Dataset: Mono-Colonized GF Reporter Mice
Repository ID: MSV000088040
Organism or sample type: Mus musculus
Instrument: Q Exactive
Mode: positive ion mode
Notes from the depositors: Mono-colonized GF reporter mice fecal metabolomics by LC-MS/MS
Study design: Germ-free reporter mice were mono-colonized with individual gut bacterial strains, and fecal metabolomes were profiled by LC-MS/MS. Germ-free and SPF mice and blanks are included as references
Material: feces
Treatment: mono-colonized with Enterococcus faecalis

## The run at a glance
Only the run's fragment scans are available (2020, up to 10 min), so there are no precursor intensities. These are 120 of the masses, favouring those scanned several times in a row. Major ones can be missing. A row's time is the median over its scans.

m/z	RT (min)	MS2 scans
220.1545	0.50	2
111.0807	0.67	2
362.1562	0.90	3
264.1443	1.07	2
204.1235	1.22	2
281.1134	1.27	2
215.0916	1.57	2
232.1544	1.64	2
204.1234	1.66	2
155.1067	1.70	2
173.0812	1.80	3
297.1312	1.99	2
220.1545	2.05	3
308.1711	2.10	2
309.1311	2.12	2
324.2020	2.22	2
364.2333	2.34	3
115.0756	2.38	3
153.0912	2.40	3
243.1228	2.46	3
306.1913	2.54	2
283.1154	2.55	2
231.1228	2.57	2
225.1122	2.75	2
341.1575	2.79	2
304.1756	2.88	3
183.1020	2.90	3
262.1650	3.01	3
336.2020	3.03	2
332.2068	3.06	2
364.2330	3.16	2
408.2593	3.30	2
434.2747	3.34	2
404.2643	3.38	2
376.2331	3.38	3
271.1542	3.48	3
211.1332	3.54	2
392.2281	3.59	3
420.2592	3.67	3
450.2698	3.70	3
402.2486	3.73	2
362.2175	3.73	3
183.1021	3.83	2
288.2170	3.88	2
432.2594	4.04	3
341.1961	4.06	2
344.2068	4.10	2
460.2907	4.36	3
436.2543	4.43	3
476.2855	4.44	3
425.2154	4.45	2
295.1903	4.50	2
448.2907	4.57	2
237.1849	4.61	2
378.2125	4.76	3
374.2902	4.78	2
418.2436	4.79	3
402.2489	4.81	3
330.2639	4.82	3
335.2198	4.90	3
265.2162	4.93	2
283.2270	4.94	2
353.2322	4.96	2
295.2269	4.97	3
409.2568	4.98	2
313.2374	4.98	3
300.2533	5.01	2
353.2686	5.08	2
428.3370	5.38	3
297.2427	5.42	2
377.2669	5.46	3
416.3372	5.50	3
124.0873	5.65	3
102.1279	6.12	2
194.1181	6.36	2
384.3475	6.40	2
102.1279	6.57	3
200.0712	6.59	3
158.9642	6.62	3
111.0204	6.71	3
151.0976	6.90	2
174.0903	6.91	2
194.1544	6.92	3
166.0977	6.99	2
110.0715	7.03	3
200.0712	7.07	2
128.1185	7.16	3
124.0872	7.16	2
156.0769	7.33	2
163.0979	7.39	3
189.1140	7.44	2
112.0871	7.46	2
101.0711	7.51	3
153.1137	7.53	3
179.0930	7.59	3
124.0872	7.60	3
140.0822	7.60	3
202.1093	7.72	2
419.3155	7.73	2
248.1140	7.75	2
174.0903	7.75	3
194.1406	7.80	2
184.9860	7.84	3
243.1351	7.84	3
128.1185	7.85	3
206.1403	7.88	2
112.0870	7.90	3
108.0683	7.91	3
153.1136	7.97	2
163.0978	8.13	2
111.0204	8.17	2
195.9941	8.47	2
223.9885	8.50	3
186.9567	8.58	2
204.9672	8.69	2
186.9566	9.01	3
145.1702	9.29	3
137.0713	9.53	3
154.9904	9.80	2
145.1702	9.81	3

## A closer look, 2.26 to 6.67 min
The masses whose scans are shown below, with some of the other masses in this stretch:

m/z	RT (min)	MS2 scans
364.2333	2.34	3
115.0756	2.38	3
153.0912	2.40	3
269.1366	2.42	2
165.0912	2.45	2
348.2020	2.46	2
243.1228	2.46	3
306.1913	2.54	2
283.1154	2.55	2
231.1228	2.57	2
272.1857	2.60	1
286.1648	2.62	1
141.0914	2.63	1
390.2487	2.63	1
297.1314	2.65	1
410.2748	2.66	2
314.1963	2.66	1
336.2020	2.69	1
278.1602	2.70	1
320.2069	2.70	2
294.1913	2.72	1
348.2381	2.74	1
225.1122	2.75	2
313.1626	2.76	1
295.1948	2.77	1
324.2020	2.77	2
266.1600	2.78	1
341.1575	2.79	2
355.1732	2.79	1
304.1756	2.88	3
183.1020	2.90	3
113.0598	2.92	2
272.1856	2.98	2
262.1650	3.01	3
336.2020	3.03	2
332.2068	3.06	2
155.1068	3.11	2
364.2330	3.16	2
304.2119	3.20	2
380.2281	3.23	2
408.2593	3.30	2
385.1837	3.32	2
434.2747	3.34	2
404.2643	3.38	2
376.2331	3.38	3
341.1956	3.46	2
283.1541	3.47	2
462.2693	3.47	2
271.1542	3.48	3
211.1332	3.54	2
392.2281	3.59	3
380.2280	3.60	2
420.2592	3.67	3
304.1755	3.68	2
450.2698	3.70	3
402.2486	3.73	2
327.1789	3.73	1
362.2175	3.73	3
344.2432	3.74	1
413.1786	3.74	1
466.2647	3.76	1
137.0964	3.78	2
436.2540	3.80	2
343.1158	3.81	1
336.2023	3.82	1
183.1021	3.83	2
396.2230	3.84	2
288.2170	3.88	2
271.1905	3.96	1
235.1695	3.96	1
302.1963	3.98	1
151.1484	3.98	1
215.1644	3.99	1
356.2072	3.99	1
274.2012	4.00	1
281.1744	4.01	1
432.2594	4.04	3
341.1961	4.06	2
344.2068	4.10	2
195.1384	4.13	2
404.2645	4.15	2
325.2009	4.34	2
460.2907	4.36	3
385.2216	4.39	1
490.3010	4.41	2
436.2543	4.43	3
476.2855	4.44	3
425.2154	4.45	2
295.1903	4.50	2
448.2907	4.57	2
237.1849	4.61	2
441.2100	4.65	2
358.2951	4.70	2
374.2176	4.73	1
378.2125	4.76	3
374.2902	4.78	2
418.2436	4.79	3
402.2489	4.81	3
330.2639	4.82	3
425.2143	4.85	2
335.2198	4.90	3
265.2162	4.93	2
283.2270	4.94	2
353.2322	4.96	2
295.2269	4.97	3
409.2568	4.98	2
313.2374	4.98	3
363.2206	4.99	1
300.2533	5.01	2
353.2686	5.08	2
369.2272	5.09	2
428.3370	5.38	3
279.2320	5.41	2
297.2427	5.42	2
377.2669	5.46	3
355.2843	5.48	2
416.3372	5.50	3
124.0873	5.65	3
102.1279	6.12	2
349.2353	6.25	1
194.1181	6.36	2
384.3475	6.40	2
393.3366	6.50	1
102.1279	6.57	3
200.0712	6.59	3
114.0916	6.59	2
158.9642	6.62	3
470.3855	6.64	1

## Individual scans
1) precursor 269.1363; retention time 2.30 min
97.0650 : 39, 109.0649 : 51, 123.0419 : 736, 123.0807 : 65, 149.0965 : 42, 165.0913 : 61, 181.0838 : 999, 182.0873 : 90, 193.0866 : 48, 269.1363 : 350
Best ion formula, uncertain: C12H22NaO5+.
Fragment ions:
269.1363 = precursor
181.0838 = C8H14NaO3+ (C4H8O2 lost)
165.0913 = C10H13O2+
149.0965 = C10H13O+
123.0419 = C5H8NaO2+
109.0649 = C7H9O+

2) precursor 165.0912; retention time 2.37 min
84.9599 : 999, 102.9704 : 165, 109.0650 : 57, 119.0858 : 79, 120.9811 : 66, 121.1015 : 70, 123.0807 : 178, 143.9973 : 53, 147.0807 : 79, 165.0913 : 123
Ion formula C10H13O2+; adduct and structure open. Much of the strong signal is not assigned to this ion.

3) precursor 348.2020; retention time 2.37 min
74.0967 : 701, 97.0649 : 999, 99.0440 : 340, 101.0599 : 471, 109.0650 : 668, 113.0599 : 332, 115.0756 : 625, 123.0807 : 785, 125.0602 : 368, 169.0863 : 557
Best ion formula, uncertain: C16H30NO7+.
Fragment ions:
169.0863 = C9H13O3+
125.0602 = C7H9O2+
115.0756 = C6H11O2+
113.0599 = C6H9O2+
109.0650 = C7H9O+
101.0599 = C5H9O2+
99.0440 = C5H7O2+
97.0649 = C6H9O+

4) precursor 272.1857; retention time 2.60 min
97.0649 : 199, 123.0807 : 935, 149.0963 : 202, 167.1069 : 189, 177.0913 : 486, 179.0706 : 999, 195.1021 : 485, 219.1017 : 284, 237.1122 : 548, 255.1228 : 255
Likely formula C14H22O4 ([M+NH4]+, ion C14H26NO4+). This scan alone may not settle the call.
Fragment ions:
195.1021 = C11H15O3+
177.0913 = C11H13O2+
167.1069 = C10H15O2+
149.0963 = C10H13O+
97.0649 = C6H9O+

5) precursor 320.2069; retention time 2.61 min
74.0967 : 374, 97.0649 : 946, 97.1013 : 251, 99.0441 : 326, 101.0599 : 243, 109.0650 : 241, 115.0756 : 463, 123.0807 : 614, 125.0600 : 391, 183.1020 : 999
Best ion formula, uncertain: C15H30NO6+. This scan alone may not settle the call.
Fragment ions:
125.0600 = C7H9O2+
115.0756 = C6H11O2+
109.0650 = C7H9O+
101.0599 = C5H9O2+
99.0441 = C5H7O2+
97.1013 = C7H13+
97.0649 = C6H9O+

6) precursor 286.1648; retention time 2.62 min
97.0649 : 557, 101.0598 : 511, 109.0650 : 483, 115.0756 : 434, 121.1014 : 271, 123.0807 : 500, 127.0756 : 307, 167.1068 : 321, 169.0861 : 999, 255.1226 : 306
Likely formula C14H20O5 ([M+NH4]+, ion C14H24NO5+). This scan alone may not settle the call.
Fragment ions:
255.1226 = C13H19O5+ (CH5N lost)
169.0861 = C9H13O3+
167.1068 = C10H15O2+
127.0756 = C7H11O2+
115.0756 = C6H11O2+
109.0650 = C7H9O+
101.0598 = C5H9O2+
97.0649 = C6H9O+

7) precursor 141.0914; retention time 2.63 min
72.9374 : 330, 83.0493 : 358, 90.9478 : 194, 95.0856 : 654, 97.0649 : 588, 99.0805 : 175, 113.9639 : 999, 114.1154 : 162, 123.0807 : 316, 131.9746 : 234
Likely formula C8H12O2 ([M+H]+, ion C8H13O2+).
Ranked candidates for C8H12O2 [M+H]+:
oct-3-ene-2,7-dione, CC(=O)C=CCCC(C)=O: 0.07
2-ethylidene-5-oxohexanal, CC=C(C=O)CCC(C)=O: 0.05
3-methylideneheptane-2,6-dione, C=C(CCC(C)=O)C(C)=O: 0.04
not listed: 0.84
Fragment ions:
99.0805 = C6H11O+ (C2H2O lost)
97.0649 = C6H9O+ (C2H4O lost)
95.0856 = C7H11+ (CH2O2 lost)
83.0493 = C5H7O+ (C3H6O lost)

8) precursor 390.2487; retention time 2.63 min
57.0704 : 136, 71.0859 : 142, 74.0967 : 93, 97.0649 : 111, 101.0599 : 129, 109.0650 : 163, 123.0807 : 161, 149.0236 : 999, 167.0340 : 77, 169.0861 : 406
Best ion formula, uncertain: C19H36NO7+. This scan alone may not settle the call.
Fragment ions:
169.0861 = C9H13O3+
167.0340 = C8H7O4+
149.0236 = C8H5O3+
109.0650 = C7H9O+
101.0599 = C5H9O2+
97.0649 = C6H9O+
71.0859 = C5H11+
57.0704 = C4H9+

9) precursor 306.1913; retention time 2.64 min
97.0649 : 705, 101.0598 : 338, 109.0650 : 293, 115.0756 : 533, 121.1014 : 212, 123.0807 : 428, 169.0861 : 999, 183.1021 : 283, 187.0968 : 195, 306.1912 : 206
Best ion formula, uncertain: C14H28NO6+. This ion alone may not settle the call.
Fragment ions:
306.1912 = precursor
187.0968 = C9H15O4+
115.0756 = C6H11O2+
109.0650 = C7H9O+
101.0598 = C5H9O2+
97.0649 = C6H9O+

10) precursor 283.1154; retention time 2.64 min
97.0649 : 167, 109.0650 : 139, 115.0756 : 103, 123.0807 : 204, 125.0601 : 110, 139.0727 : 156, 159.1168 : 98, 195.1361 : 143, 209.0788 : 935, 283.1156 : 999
Likely formula C12H20O6 ([M+Na]+, ion C12H20NaO6+).
Fragment ions:
283.1156 = precursor
209.0788 = C9H14NaO4+ (C3H6O2 lost)
195.1361 = C10H20NaO2+ (C2O4 lost)
139.0727 = C6H12NaO2+
125.0601 = C7H9O2+
115.0756 = C6H11O2+
109.0650 = C7H9O+
97.0649 = C6H9O+

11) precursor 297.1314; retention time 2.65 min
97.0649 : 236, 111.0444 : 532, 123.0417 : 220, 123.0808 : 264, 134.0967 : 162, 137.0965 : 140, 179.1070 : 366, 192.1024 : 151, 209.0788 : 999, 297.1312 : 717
Likely formula C13H22O6 ([M+Na]+, ion C13H22NaO6+).
Fragment ions:
297.1312 = precursor
209.0788 = C9H14NaO4+ (C4H8O2 lost)
179.1070 = C11H15O2+
123.0417 = C5H8NaO2+
111.0444 = C6H7O2+
97.0649 = C6H9O+

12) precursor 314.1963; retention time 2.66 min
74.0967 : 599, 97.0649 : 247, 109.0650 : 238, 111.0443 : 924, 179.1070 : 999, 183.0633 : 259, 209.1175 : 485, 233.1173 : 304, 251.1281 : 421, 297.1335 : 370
Best ion formula, uncertain: C16H28NO5+.
Fragment ions:
251.1281 = C14H19O4+
233.1173 = C14H17O3+
209.1175 = C12H17O3+
179.1070 = C11H15O2+
111.0443 = C6H7O2+
109.0650 = C7H9O+
97.0649 = C6H9O+

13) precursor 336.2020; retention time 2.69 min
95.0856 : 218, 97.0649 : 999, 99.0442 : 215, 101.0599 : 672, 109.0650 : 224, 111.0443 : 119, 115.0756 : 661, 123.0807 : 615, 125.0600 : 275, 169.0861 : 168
Likely formula C15H26O7 ([M+NH4]+, ion C15H30NO7+).
Fragment ions:
169.0861 = C9H13O3+
125.0600 = C7H9O2+
115.0756 = C6H11O2+
111.0443 = C6H7O2+
109.0650 = C7H9O+
101.0599 = C5H9O2+
99.0442 = C5H7O2+
97.0649 = C6H9O+
95.0856 = C7H11+

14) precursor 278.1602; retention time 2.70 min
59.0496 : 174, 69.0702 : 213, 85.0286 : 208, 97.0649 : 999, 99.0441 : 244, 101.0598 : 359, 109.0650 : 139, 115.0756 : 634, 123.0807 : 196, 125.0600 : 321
Likely formula C12H20O6 ([M+NH4]+, ion C12H24NO6+).
Fragment ions:
125.0600 = C7H9O2+
115.0756 = C6H11O2+
109.0650 = C7H9O+
101.0598 = C5H9O2+
99.0441 = C5H7O2+
97.0649 = C6H9O+
85.0286 = C4H5O2+
69.0702 = C5H9+
59.0496 = C3H7O+

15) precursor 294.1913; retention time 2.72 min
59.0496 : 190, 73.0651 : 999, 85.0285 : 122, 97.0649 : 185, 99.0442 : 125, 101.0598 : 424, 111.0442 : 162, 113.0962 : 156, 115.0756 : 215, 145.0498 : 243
Likely formula C13H24O6 ([M+NH4]+, ion C13H28NO6+).
Fragment ions:
145.0498 = C6H9O4+
115.0756 = C6H11O2+
113.0962 = C7H13O+
111.0442 = C6H7O2+
101.0598 = C5H9O2+
99.0442 = C5H7O2+
97.0649 = C6H9O+
85.0285 = C4H5O2+
73.0651 = C4H9O+
59.0496 = C3H7O+

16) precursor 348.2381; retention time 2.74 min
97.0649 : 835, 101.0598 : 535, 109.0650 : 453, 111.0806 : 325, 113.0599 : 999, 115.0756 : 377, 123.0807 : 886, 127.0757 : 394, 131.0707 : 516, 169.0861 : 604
Likely formula C17H30O6 ([M+NH4]+, ion C17H34NO6+).
Fragment ions:
169.0861 = C9H13O3+
131.0707 = C6H11O3+
127.0757 = C7H11O2+
115.0756 = C6H11O2+
113.0599 = C6H9O2+
111.0806 = C7H11O+
109.0650 = C7H9O+
101.0598 = C5H9O2+
97.0649 = C6H9O+

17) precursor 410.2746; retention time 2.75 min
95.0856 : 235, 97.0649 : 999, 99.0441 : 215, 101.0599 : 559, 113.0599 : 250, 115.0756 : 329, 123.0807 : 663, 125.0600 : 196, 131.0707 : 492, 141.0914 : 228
Likely formula C19H36O8 ([M+NH4]+, ion C19H40NO8+).
Fragment ions:
141.0914 = C8H13O2+
131.0707 = C6H11O3+
125.0600 = C7H9O2+
115.0756 = C6H11O2+
113.0599 = C6H9O2+
101.0599 = C5H9O2+
99.0441 = C5H7O2+
97.0649 = C6H9O+
95.0856 = C7H11+

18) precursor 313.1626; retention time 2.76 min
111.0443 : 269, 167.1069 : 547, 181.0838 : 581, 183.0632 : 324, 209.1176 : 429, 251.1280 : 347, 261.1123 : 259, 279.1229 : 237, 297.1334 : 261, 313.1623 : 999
Best ion formula, uncertain: C14H26NaO6+.
Fragment ions:
313.1623 = precursor
209.1176 = C12H17O3+
183.0632 = C7H12NaO4+
181.0838 = C8H14NaO3+
167.1069 = C10H15O2+
111.0443 = C6H7O2+

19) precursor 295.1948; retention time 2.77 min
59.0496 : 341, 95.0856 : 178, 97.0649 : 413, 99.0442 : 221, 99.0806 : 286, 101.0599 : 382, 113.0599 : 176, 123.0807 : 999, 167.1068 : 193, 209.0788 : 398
Best ion formula, uncertain: C13H28NO6+. What was isolated is the M+1 isotope of that ion.

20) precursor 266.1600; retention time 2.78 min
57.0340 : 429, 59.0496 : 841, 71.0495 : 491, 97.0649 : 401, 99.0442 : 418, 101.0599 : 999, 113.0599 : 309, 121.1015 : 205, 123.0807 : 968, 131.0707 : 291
Likely formula C11H20O6 ([M+NH4]+, ion C11H24NO6+).
Fragment ions:
131.0707 = C6H11O3+
113.0599 = C6H9O2+
101.0599 = C5H9O2+
99.0442 = C5H7O2+
97.0649 = C6H9O+
71.0495 = C4H7O+
59.0496 = C3H7O+
57.0340 = C3H5O+

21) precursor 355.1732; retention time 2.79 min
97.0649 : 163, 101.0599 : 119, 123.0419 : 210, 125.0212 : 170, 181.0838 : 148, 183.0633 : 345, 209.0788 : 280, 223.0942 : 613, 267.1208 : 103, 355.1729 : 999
Likely formula C16H28O7 ([M+Na]+, ion C16H28NaO7+).
Fragment ions:
355.1729 = precursor
267.1208 = C12H20NaO5+ (C4H8O2 lost)
223.0942 = C10H16NaO4+
209.0788 = C9H14NaO4+
183.0633 = C7H12NaO4+
181.0838 = C8H14NaO3+
125.0212 = C4H6NaO3+
123.0419 = C5H8NaO2+
101.0599 = C5H9O2+
97.0649 = C6H9O+

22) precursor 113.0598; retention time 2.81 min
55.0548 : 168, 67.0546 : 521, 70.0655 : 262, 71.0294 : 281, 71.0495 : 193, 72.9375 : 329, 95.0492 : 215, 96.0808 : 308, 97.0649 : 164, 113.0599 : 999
Mass differences fit H2O to 95.0492, C2H2O to 71.0495, CH2O2 to 67.0546. Low-mass fragments fit 97.0649 C6H9O+, 95.0492 C6H7O+, 71.0495 C4H7O+, 67.0546 C5H7+, 55.0548 C4H7+.

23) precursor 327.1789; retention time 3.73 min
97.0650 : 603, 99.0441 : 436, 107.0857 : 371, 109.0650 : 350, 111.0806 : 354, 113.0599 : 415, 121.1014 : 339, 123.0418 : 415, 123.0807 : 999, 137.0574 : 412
Best ion formula, uncertain: C17H27O6+. This scan alone may not settle the call.
Fragment ions:
113.0599 = C6H9O2+
111.0806 = C7H11O+
109.0650 = C7H9O+
107.0857 = C8H11+
99.0441 = C5H7O2+
97.0650 = C6H9O+

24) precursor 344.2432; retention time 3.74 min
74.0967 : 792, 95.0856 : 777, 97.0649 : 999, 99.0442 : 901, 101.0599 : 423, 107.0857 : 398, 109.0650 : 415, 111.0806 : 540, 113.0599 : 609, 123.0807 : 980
Ranked ion formulas (unconfirmed): C18H34NO5+, score 0.87. Under C18H34NO5+: fragment formulas: 113.0599 C6H9O2+, 111.0806 C7H11O+, 109.0650 C7H9O+, 107.0857 C8H11+, 101.0599 C5H9O2+, 99.0442 C5H7O2+, 97.0649 C6H9O+, 95.0856 C7H11+, 74.0967 C4H12N+.

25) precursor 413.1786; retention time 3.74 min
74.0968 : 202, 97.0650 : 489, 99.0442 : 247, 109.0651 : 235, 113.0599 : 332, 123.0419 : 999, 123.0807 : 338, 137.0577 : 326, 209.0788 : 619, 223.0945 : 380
Likely formula C18H30O9 ([M+Na]+, ion C18H30NaO9+).
Fragment ions:
223.0945 = C10H16NaO4+
209.0788 = C9H14NaO4+
137.0577 = C6H10NaO2+
123.0419 = C5H8NaO2+
113.0599 = C6H9O2+
109.0651 = C7H9O+
99.0442 = C5H7O2+
97.0650 = C6H9O+

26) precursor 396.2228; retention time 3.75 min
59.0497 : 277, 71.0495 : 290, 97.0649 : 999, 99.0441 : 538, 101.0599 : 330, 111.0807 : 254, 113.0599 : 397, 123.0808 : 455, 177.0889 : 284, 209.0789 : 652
Likely formula C17H30O9 ([M+NH4]+, ion C17H34NO9+).
Fragment ions:
113.0599 = C6H9O2+
111.0807 = C7H11O+
101.0599 = C5H9O2+
99.0441 = C5H7O2+
97.0649 = C6H9O+
71.0495 = C4H7O+
59.0497 = C3H7O+

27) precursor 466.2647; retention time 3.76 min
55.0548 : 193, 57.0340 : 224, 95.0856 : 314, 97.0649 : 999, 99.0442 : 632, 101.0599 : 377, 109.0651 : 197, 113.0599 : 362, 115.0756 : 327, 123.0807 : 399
Likely formula C21H36O10 ([M+NH4]+, ion C21H40NO10+).
Fragment ions:
115.0756 = C6H11O2+
113.0599 = C6H9O2+
109.0651 = C7H9O+
101.0599 = C5H9O2+
99.0442 = C5H7O2+
97.0649 = C6H9O+
95.0856 = C7H11+
57.0340 = C3H5O+
55.0548 = C4H7+

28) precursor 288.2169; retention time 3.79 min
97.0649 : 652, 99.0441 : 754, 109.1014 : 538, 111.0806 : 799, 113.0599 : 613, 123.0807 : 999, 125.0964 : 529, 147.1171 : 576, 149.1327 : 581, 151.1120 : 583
Best ion formula, uncertain: C15H30NO4+.
Fragment ions:
151.1120 = C10H15O+
149.1327 = C11H17+
147.1171 = C11H15+
125.0964 = C8H13O+
113.0599 = C6H9O2+
111.0806 = C7H11O+
109.1014 = C8H13+
99.0441 = C5H7O2+
97.0649 = C6H9O+

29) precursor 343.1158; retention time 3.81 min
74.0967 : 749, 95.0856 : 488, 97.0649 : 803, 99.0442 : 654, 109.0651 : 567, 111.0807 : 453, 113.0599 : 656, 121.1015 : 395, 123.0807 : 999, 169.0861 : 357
Low-mass fragments fit 113.0599 C6H9O2+, 111.0807 C7H11O+, 109.0651 C7H9O+, 99.0442 C5H7O2+, 97.0649 C6H9O+, 95.0856 C7H11+, 74.0967 C4H12N+.

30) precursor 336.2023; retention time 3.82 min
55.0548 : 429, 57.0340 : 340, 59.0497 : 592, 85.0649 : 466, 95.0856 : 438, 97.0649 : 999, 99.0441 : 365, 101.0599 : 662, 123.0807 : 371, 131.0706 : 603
Likely formula C15H26O7 ([M+NH4]+, ion C15H30NO7+).
Fragment ions:
131.0706 = C6H11O3+
101.0599 = C5H9O2+
99.0441 = C5H7O2+
97.0649 = C6H9O+
95.0856 = C7H11+
85.0649 = C5H9O+
59.0497 = C3H7O+
57.0340 = C3H5O+
55.0548 = C4H7+

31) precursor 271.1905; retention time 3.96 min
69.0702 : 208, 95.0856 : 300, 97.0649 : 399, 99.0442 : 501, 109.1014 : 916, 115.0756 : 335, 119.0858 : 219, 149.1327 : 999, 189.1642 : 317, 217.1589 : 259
Ion formula C15H27O4+; adduct and structure open.
Fragment ions:
217.1589 = C15H21O+ (3 H2O lost)
189.1642 = C14H21+
149.1327 = C11H17+
119.0858 = C9H11+
115.0756 = C6H11O2+
109.1014 = C8H13+
99.0442 = C5H7O2+
97.0649 = C6H9O+
95.0856 = C7H11+
69.0702 = C5H9+

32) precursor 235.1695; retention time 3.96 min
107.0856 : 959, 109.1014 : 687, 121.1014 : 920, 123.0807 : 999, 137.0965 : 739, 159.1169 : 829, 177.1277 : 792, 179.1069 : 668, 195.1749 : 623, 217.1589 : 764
Ion formula C15H23O2+; adduct and structure open.
Fragment ions:
217.1589 = C15H21O+ (H2O lost)
179.1069 = C11H15O2+ (C4H8 lost)
177.1277 = C12H17O+ (C3H6O lost)
159.1169 = C12H15+ (C3H8O2 lost)
109.1014 = C8H13+
107.0856 = C8H11+

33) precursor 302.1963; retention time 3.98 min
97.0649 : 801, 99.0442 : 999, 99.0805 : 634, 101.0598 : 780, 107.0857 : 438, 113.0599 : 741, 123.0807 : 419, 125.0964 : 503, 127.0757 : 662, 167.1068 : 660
Ion formula C15H28NO5+; adduct and structure open.
Fragment ions:
167.1068 = C10H15O2+
127.0757 = C7H11O2+
125.0964 = C8H13O+
113.0599 = C6H9O2+
107.0857 = C8H11+
101.0598 = C5H9O2+
99.0805 = C6H11O+
99.0442 = C5H7O2+
97.0649 = C6H9O+

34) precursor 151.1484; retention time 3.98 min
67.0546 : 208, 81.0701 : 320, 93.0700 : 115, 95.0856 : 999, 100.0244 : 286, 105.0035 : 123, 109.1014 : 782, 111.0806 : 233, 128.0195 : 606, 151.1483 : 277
Ion formula C11H19+; adduct and structure open.
Fragment ions:
151.1483 = precursor
109.1014 = C8H13+ (C3H6 lost)
95.0856 = C7H11+ (C4H8 lost)
93.0700 = C7H9+ (C4H10 lost)
81.0701 = C6H9+ (C5H10 lost)
67.0546 = C5H7+ (C6H12 lost)

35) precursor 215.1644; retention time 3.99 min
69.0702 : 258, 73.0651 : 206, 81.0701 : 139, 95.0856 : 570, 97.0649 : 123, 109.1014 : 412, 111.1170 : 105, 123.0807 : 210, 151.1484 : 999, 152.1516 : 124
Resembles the [M+H-H2O]+ spectrum of Dodecanedioic acid (O=C(O)CCCCCCCCCCC(=O)O, m/z 213.1485); the precursor differs by +H2. That gives C12H23O3+. The formula is firmer than the structure.
Fragment ions:
151.1484 = C11H19+ (CH2O2 + H2O lost)
111.1170 = C8H15+
109.1014 = C8H13+
97.0649 = C6H9O+
95.0856 = C7H11+
81.0701 = C6H9+
73.0651 = C4H9O+
69.0702 = C5H9+

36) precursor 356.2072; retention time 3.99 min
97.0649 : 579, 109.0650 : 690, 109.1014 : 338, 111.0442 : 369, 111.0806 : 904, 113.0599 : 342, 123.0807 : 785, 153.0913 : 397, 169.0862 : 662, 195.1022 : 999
Ion formula C18H30NO6+; adduct and structure open.
Fragment ions:
195.1022 = C11H15O3+
169.0862 = C9H13O3+
153.0913 = C9H13O2+
113.0599 = C6H9O2+
111.0806 = C7H11O+
111.0442 = C6H7O2+
109.1014 = C8H13+
109.0650 = C7H9O+
97.0649 = C6H9O+

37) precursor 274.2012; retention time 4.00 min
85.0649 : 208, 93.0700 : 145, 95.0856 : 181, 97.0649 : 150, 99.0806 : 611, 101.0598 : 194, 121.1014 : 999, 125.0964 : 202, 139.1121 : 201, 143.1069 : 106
Ion formula C14H28NO4+; adduct and structure open.
Fragment ions:
143.1069 = C8H15O2+
139.1121 = C9H15O+
125.0964 = C8H13O+
101.0598 = C5H9O2+
99.0806 = C6H11O+
97.0649 = C6H9O+
95.0856 = C7H11+
93.0700 = C7H9+
85.0649 = C5H9O+

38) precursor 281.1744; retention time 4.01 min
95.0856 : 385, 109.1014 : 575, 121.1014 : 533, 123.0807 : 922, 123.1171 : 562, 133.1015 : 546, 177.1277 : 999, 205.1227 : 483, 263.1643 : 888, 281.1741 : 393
Ion formula C16H25O4+; adduct and structure open.
Fragment ions:
281.1741 = precursor
263.1643 = C16H23O3+ (H2O lost)
205.1227 = C13H17O2+ (C3H8O2 lost)
177.1277 = C12H17O+
133.1015 = C10H13+
123.1171 = C9H15+
109.1014 = C8H13+
95.0856 = C7H11+

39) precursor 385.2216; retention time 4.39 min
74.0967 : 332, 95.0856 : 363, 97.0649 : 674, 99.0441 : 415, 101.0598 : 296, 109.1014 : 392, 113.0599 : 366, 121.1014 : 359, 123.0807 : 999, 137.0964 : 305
Best ion formula, uncertain: C20H33O7+. This ion alone may not settle the call.
Fragment ions:
113.0599 = C6H9O2+
109.1014 = C8H13+
101.0598 = C5H9O2+
99.0441 = C5H7O2+
97.0649 = C6H9O+
95.0856 = C7H11+

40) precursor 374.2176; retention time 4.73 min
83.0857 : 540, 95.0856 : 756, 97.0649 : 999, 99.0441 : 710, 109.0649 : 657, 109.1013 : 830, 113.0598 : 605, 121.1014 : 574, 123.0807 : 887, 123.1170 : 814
Likely formula C18H28O7 ([M+NH4]+, ion C18H32NO7+).
Fragment ions:
123.1170 = C9H15+
113.0598 = C6H9O2+
109.1013 = C8H13+
109.0649 = C7H9O+
99.0441 = C5H7O2+
97.0649 = C6H9O+
95.0856 = C7H11+
83.0857 = C6H11+

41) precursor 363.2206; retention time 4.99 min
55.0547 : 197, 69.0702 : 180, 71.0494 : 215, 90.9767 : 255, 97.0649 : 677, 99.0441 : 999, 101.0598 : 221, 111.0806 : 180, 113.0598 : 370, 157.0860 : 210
Likely formula C17H28O7 ([M+NH4]+, ion C17H32NO7+). What was isolated is the M+1 isotope of that ion.

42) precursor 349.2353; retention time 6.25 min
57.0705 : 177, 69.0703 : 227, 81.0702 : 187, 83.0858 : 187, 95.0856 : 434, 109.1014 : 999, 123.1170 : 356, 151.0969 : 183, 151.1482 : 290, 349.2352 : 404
Low-mass fragments fit 151.1482 C11H19+, 123.1170 C9H15+, 109.1014 C8H13+, 95.0856 C7H11+, 83.0858 C6H11+, 81.0702 C6H9+, 69.0703 C5H9+, 57.0705 C4H9+. Ranked ion formulas (unconfirmed): C19H34NaO4+, score 0.11.

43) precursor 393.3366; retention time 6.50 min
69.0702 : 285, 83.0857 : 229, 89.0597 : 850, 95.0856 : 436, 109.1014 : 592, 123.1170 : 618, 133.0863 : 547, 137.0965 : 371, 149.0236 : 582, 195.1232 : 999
Best ion formula, uncertain: C25H45O3+. This ion alone may not settle the call.
Fragment ions:
123.1170 = C9H15+
109.1014 = C8H13+
95.0856 = C7H11+
83.0857 = C6H11+
69.0702 = C5H9+

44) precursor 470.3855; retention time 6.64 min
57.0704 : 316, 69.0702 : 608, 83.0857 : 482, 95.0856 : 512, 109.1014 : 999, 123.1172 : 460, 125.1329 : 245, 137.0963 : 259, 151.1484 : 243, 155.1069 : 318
Likely formula C27H48O5 ([M+NH4]+, ion C27H52NO5+).
Fragment ions:
155.1069 = C9H15O2+
151.1484 = C11H19+
125.1329 = C9H17+
123.1172 = C9H15+
109.1014 = C8H13+
95.0856 = C7H11+
83.0857 = C6H11+
69.0702 = C5H9+
57.0704 = C4H9+

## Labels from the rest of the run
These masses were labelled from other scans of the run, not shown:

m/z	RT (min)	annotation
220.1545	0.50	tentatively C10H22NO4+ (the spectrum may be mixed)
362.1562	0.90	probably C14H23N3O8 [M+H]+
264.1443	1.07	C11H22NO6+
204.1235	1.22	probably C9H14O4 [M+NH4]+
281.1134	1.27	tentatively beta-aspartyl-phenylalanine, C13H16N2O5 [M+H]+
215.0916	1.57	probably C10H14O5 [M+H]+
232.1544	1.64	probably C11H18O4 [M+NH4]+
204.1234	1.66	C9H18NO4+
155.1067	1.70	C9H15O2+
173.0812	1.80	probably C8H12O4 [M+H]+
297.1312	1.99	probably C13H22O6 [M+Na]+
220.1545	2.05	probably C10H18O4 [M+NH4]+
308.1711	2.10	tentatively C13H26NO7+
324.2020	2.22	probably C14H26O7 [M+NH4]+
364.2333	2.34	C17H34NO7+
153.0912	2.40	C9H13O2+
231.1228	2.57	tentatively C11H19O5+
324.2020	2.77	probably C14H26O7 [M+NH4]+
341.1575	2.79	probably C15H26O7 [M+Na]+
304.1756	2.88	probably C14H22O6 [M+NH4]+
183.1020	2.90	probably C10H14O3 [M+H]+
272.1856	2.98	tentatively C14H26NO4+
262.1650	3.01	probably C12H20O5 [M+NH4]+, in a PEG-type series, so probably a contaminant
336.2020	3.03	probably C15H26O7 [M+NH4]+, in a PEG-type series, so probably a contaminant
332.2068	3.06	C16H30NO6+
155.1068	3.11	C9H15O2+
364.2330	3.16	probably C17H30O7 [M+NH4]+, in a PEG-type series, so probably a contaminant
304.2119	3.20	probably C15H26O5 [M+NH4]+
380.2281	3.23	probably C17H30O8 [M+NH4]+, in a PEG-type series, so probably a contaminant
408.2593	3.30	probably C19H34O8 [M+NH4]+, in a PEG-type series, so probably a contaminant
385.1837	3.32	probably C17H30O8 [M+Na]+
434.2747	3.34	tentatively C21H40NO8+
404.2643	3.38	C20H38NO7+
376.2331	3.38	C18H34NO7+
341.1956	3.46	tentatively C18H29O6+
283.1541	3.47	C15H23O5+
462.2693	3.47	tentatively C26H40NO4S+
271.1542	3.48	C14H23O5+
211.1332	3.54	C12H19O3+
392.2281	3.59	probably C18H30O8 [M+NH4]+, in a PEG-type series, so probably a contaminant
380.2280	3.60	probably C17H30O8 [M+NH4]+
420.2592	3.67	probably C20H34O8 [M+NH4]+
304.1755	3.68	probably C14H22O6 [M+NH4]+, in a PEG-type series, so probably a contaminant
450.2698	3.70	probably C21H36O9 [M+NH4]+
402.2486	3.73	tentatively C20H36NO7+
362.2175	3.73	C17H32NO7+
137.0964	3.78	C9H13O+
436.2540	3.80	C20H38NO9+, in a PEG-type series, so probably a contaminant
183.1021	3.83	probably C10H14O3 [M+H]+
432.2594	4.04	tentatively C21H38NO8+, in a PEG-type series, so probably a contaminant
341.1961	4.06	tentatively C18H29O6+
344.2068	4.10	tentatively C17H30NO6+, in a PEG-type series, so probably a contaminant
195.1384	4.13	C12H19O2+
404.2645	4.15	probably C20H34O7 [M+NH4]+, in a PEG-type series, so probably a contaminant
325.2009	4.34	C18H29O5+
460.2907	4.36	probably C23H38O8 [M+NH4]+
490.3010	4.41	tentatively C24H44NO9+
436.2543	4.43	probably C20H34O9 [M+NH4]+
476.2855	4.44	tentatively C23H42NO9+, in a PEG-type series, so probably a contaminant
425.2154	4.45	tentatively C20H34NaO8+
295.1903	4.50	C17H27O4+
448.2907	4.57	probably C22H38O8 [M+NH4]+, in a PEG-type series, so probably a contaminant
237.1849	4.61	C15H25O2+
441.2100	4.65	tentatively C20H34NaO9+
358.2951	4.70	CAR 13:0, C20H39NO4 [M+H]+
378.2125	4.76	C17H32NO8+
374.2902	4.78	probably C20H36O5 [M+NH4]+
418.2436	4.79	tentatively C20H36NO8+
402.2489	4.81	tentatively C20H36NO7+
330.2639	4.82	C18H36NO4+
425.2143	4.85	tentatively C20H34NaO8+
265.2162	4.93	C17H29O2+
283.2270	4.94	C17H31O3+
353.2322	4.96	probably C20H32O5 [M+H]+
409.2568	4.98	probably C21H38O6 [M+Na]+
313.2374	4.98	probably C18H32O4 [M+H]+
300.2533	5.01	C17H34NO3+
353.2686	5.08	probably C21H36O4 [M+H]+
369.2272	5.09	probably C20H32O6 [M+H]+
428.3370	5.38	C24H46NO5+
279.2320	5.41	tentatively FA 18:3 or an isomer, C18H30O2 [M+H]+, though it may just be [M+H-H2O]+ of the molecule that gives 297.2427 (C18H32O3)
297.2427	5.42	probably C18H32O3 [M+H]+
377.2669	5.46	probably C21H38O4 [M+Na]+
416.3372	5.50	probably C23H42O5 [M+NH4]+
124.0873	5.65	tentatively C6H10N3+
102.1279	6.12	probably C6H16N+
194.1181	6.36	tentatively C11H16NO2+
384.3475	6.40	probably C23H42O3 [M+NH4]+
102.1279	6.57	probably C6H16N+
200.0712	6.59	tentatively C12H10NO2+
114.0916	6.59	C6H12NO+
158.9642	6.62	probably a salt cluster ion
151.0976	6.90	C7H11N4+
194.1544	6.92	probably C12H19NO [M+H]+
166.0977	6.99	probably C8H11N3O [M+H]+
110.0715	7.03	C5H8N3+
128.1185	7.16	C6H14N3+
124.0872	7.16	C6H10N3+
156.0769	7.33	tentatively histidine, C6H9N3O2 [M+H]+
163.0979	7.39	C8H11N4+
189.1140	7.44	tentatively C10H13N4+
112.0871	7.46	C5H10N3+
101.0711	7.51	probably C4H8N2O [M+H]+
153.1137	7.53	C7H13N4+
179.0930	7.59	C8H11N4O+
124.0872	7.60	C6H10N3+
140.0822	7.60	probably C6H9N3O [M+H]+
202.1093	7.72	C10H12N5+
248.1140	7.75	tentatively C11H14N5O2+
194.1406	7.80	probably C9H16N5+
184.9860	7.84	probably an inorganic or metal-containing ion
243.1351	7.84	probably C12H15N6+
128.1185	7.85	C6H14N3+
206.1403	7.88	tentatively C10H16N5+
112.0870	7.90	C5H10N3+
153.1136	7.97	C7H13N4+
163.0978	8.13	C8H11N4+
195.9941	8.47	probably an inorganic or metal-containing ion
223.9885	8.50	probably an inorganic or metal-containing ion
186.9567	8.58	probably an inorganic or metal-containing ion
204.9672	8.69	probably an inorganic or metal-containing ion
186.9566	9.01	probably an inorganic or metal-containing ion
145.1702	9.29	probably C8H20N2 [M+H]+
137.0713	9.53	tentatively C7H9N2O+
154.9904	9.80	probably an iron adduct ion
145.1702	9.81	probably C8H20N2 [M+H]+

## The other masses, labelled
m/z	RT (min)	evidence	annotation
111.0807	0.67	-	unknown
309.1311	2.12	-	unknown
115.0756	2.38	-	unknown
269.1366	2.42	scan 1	tentatively C12H22NaO5+
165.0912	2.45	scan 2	probably C10H13O2+ (the spectrum may be mixed)
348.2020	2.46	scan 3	tentatively C16H30NO7+
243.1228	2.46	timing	probably [M+H-H2O]+ of the molecule that gives 283.1154 (C12H20O6)
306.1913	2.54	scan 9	tentatively C14H28NO6+, in a PEG-type series, so probably a contaminant
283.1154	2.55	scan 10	probably C12H20O6 [M+Na]+
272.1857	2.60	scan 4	probably C14H22O4 [M+NH4]+
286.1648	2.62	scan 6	probably C14H20O5 [M+NH4]+
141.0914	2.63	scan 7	probably C8H12O2 [M+H]+
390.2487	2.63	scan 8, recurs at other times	tentatively C19H36NO7+ (perhaps background, or a peak's tail)
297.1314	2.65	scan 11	probably C13H22O6 [M+Na]+
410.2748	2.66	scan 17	probably C19H36O8 [M+NH4]+
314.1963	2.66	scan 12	tentatively C16H28NO5+
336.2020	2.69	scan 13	probably C15H26O7 [M+NH4]+, in a PEG-type series, so probably a contaminant
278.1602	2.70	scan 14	probably C12H20O6 [M+NH4]+
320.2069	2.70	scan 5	tentatively C15H30NO6+, in a PEG-type series, so probably a contaminant
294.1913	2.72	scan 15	probably C13H24O6 [M+NH4]+
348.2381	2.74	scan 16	probably C17H30O6 [M+NH4]+
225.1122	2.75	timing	probably [M+H-2H2O]+ of the molecule that gives 278.1602 (C12H20O6)
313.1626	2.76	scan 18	tentatively C14H26NaO6+
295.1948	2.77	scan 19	perhaps an isotope peak of C13H28NO6+
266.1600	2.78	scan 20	probably C11H20O6 [M+NH4]+
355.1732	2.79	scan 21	probably C16H28O7 [M+Na]+
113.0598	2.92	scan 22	unknown
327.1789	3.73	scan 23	tentatively C17H27O6+
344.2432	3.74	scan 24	unknown
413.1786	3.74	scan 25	probably C18H30O9 [M+Na]+
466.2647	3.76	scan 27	probably C21H36O10 [M+NH4]+
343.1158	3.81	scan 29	unknown
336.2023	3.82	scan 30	probably C15H26O7 [M+NH4]+
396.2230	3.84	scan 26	probably C17H30O9 [M+NH4]+
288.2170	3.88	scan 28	tentatively C15H30NO4+
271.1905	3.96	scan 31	C15H27O4+
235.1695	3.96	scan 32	C15H23O2+
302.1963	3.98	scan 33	C15H28NO5+
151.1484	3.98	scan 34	C11H19+
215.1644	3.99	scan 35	C12H23O3+
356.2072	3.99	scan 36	C18H30NO6+
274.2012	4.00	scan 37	C14H28NO4+
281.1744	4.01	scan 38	C16H25O4+
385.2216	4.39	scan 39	tentatively C20H33O7+
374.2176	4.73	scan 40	probably C18H28O7 [M+NH4]+
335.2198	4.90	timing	probably [M+Na]+ of the molecule that gives 313.2374 (C18H32O4)
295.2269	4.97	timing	probably [M+H-H2O]+ of the molecule that gives 313.2374 (C18H32O4)
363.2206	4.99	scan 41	perhaps an isotope peak of C17H32NO7+
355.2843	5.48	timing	probably [M+H]+ of the molecule that gives 377.2669 (C21H38O4)
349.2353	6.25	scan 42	unknown
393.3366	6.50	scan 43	tentatively C25H45O3+
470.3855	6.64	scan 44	probably C27H48O5 [M+NH4]+
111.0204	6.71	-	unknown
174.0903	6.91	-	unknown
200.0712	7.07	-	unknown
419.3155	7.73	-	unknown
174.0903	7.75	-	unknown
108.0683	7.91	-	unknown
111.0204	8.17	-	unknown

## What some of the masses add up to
- At 2.55 min, 2 masses probably come from one molecule, C12H20O6: 283.1154 [M+Na]+ and 243.1228 [M+H-H2O]+.
- At 2.70 min, 2 masses probably come from one molecule, C12H20O6: 278.1602 [M+NH4]+ and 225.1122 [M+H-2H2O]+.
- At 4.98 min, 3 masses probably come from one molecule, C18H32O4: 313.2374 [M+H]+, 335.2198 [M+Na]+ and 295.2269 [M+H-H2O]+.
- At 5.46 min, 2 masses probably come from one molecule, C21H38O4: 377.2669 [M+Na]+ and 355.2843 [M+H]+.